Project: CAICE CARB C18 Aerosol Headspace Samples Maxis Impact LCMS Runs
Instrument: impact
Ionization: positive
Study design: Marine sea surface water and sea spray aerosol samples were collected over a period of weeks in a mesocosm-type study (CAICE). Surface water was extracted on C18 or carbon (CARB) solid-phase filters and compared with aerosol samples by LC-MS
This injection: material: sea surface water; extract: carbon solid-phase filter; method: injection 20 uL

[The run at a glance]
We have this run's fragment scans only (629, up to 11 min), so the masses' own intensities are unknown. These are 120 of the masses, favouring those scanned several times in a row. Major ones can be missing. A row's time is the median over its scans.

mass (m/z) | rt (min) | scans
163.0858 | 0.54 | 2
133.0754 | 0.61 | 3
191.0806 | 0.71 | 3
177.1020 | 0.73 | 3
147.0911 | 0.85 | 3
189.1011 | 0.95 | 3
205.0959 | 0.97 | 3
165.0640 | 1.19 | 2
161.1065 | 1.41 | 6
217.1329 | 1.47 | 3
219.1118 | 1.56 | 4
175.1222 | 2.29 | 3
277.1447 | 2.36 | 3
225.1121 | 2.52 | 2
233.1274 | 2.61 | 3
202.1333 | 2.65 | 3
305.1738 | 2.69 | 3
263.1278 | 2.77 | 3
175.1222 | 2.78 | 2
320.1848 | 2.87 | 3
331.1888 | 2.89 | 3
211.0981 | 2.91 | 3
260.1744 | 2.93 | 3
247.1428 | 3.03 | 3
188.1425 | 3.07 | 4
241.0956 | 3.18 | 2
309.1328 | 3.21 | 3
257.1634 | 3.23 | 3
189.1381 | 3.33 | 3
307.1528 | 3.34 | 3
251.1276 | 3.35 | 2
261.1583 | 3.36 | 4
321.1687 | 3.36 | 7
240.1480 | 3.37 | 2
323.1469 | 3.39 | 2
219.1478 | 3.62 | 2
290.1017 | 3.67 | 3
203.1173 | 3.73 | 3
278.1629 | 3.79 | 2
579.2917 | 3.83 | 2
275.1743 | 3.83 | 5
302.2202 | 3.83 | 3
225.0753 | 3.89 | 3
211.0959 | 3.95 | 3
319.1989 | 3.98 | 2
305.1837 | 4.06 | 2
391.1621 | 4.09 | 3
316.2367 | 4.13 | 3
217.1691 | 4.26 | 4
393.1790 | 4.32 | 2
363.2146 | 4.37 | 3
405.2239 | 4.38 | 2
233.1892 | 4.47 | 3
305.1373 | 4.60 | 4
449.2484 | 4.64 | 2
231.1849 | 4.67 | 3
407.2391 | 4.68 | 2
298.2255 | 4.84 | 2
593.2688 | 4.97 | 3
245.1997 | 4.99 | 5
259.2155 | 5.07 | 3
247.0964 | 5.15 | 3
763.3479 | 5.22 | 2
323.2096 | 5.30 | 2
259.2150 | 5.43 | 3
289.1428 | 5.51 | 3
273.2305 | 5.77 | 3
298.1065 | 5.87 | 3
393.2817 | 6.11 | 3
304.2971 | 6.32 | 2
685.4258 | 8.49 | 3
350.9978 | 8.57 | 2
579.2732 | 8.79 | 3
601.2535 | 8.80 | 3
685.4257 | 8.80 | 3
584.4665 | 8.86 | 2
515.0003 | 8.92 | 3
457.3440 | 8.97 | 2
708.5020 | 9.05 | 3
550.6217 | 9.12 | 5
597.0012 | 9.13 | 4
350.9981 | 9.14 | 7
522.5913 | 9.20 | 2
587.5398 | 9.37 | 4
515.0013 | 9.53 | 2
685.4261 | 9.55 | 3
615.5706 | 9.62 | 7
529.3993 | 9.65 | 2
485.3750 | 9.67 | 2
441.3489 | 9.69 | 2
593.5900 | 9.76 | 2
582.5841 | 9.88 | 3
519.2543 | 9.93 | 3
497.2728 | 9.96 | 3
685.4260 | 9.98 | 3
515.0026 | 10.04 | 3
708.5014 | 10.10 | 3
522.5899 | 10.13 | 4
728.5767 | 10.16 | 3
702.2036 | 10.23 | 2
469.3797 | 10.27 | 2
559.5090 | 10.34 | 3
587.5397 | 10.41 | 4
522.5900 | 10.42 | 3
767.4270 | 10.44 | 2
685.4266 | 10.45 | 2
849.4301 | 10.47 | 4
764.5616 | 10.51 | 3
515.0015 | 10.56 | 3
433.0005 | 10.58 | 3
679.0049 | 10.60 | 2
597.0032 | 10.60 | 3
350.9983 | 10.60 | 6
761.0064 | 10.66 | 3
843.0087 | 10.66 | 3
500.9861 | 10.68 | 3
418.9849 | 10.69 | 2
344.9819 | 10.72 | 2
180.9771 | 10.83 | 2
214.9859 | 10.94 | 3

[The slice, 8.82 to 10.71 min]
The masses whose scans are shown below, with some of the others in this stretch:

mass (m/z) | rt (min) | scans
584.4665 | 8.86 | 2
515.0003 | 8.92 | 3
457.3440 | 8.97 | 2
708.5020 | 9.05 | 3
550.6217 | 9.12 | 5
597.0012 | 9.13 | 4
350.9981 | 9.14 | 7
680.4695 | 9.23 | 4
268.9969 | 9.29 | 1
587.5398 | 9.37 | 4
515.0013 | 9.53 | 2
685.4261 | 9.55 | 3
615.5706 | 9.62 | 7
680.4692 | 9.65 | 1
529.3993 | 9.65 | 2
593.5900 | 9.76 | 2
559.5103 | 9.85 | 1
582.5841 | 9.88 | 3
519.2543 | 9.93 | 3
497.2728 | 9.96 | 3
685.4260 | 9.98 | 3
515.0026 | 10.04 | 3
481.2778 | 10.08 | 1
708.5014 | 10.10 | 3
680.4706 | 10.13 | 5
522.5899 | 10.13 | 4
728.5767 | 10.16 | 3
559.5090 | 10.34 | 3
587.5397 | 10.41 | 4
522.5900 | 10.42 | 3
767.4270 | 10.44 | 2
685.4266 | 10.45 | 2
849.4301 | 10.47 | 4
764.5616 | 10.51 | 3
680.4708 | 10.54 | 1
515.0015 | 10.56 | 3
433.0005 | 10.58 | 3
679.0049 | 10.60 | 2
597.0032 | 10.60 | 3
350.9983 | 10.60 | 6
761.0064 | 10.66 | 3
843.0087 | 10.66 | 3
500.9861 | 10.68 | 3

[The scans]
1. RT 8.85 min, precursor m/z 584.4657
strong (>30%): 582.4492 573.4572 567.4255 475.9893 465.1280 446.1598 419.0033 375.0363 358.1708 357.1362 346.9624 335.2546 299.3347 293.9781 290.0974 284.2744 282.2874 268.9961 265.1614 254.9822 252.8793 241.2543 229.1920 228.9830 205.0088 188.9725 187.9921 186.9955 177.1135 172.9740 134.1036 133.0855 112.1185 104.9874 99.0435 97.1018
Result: Tentative composition C30H66NO9+. This scan alone may not settle the call. Some main peaks are unassigned, so the spectrum may be mixed.

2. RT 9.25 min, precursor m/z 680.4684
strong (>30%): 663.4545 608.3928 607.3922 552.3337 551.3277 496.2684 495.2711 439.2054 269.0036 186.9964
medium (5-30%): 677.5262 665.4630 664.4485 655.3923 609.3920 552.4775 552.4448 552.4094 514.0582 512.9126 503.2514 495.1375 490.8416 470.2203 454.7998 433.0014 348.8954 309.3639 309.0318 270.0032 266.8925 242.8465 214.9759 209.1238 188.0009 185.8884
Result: Tentative composition C42H67NO4P+. Confidence 0.63.

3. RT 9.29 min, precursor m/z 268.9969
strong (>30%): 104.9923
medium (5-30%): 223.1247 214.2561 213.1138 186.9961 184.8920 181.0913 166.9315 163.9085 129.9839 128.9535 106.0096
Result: Reads as salt cluster ion (C6H9O6Na4+). Confidence 0.97.

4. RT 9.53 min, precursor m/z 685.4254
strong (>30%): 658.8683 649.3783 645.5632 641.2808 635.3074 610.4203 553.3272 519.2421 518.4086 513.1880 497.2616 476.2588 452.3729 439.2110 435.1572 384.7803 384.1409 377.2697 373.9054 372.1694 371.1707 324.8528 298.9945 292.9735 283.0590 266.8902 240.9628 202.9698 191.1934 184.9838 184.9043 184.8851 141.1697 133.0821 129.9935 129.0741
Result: Tentative composition C42H63NaO4P+. This ion alone may not settle the call.

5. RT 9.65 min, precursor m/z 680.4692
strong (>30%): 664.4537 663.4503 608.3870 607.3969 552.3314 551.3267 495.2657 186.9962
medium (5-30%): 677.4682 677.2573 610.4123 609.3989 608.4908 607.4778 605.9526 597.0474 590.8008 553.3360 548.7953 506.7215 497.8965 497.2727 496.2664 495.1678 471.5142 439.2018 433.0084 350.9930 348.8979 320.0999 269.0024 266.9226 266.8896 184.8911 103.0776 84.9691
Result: Tentative composition C42H67NO4P+. Confidence 0.63.

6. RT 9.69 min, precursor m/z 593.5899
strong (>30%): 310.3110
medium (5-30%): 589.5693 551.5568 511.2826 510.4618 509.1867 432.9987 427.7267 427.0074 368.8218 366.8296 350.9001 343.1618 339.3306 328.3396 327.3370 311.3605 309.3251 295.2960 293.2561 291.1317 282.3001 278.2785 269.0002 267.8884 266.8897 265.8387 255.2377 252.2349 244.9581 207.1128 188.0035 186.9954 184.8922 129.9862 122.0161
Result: Tentative composition C38H77N2O2+. This scan alone may not settle the call. Confidence 0.68.
Chance of each structure for C38H76N2O2 [M+H]+:
CCCCCCCCCCCCCCCCCC(=O)NCCNC(=O)CCCCCCCCCCCCCCCCC (30%)
CC(C)CCCCCCCCCCCCCCC(=O)NCCNC(=O)CCCCCCCCCCCCCCC(C)C (5%)
other (65%)

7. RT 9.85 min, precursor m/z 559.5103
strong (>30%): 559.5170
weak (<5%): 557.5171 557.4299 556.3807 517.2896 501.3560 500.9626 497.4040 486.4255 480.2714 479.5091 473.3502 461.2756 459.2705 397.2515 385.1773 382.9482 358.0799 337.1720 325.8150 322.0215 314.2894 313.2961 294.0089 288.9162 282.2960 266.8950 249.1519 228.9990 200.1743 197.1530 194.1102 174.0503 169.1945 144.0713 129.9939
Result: Tentative composition C34H68N2NaO2+. This ion alone may not settle the call.

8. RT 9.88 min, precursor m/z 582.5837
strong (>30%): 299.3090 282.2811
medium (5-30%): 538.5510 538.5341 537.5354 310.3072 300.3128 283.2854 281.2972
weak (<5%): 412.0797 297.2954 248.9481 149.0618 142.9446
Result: Tentatively N-[2-(hexadecanoylamino)ethyl]octadecanamide, CCCCCCCCCCCCCCCCCC(=O)NCCNC(=O)CCCCCCCCCCCCCCC or a related isomer (C36H72N2O2, [M+NH4]+). This scan alone may not settle the call. Confidence 0.69.

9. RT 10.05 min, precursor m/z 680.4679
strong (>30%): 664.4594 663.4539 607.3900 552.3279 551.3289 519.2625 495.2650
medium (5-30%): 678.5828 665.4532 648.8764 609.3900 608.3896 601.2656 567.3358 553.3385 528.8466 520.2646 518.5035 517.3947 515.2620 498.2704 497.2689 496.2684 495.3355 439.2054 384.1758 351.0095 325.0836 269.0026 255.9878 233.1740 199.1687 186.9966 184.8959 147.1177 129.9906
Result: Tentative composition C42H67NO4P+. Confidence 0.63.

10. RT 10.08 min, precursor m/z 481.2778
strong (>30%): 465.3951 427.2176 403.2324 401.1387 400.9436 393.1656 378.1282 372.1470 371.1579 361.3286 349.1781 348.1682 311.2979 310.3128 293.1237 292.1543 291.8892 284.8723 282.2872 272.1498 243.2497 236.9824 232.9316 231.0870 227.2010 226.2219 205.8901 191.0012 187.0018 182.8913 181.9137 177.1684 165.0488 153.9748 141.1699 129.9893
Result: Tentative composition C30H38N2NaO2+. This ion alone may not settle the call.

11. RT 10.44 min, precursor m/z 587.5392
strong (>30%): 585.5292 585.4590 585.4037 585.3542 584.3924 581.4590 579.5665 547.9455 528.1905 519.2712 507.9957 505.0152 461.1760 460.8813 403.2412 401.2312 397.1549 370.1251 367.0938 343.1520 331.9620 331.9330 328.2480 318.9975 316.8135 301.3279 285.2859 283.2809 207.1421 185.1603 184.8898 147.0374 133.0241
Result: Tentative composition C36H72N2NaO2+. This ion alone may not settle the call.

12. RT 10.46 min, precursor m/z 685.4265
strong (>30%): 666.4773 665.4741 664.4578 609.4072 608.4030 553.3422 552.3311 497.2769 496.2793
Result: [M+Na]+ of C42H63O4P, probably Tris(2,4-di-tert-butylphenyl)phosphate, CC(C)(C)c1ccc(OP(=O)(Oc2ccc(C(C)(C)C)cc2C(C)(C)C)Oc2ccc(C(C)(C)C)cc2C(C)(C)C)c(C(C)(C)C)c1. This ion alone may not settle the call. Confidence 0.71.

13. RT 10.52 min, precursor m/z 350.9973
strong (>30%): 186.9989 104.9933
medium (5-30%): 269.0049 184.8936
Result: Reads as salt cluster ion (C8H12O8Na5+). This scan alone may not settle the call. Confidence 0.95.

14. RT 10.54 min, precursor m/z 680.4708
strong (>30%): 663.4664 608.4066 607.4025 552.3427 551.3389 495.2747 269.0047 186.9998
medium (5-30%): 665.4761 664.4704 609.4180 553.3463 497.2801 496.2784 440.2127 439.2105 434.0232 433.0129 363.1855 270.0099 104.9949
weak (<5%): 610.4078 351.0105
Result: Tentative composition C42H67NO4P+. This ion alone may not settle the call. Some main peaks are unassigned, so the spectrum may be mixed.

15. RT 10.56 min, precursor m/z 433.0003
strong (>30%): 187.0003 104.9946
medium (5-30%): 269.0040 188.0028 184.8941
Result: Reads as salt cluster ion (C10H15O10Na6+). This scan alone may not settle the call. Confidence 0.82.

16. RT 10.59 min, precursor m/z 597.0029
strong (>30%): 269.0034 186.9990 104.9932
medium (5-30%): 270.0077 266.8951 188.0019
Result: Reads as salt cluster ion (C14H21O14Na8+). This scan alone may not settle the call. Confidence 0.84.

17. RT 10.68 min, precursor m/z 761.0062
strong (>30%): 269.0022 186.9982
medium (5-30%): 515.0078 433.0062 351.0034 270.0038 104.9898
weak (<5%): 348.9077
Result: Reads as salt cluster ion (C18H27O18Na10+). Confidence 0.63.

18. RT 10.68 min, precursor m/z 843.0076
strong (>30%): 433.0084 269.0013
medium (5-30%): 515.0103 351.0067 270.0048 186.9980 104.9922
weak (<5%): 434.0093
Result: Reads as salt cluster ion (C20H30O20Na11+). This scan alone may not settle the call. Confidence 0.59.

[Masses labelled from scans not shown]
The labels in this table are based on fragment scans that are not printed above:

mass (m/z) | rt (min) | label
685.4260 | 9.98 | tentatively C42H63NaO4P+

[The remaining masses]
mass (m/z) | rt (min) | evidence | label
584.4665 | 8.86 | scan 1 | tentatively C30H66NO9+ (the spectrum may be mixed)
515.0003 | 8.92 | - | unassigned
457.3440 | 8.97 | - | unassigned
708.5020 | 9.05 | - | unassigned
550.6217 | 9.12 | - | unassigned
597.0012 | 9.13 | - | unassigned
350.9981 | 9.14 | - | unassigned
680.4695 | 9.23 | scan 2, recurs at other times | tentatively C42H67NO4P+ (perhaps background, or a peak's tail)
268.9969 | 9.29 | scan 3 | probably a salt cluster ion
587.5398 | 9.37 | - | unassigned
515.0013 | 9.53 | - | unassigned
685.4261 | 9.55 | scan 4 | tentatively C42H63NaO4P+
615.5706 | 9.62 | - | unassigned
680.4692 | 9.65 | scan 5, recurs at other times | tentatively C42H67NO4P+ (perhaps background, or a peak's tail)
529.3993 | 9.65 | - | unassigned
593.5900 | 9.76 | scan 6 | tentatively C38H77N2O2+
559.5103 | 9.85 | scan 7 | tentatively C34H68N2NaO2+
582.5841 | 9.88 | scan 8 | tentatively N-[2-(hexadecanoylamino)ethyl]octadecanamide or an isomer, C36H72N2O2 [M+NH4]+, usually a lab contaminant
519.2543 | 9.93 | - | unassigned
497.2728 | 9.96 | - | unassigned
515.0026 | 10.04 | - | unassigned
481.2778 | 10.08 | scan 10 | tentatively C30H38N2NaO2+
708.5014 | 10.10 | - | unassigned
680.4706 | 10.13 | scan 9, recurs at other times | tentatively C42H67NO4P+ (perhaps background, or a peak's tail)
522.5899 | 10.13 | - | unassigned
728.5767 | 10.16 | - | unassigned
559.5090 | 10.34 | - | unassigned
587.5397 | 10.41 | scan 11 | tentatively C36H72N2NaO2+
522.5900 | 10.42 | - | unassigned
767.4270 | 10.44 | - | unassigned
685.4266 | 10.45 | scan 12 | likely Tris(2,4-di-tert-butylphenyl)phosphate, C42H63O4P [M+Na]+, usually a lab contaminant
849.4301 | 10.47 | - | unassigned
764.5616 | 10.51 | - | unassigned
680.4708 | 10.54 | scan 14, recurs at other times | tentatively C42H67NO4P+ (the spectrum may be mixed) (perhaps background, or a peak's tail)
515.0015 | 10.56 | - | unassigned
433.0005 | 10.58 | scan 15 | probably a salt cluster ion
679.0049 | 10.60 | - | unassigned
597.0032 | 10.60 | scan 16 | probably a salt cluster ion
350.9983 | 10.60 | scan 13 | probably a salt cluster ion
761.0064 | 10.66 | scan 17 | probably a salt cluster ion
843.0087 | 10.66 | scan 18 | probably a salt cluster ion
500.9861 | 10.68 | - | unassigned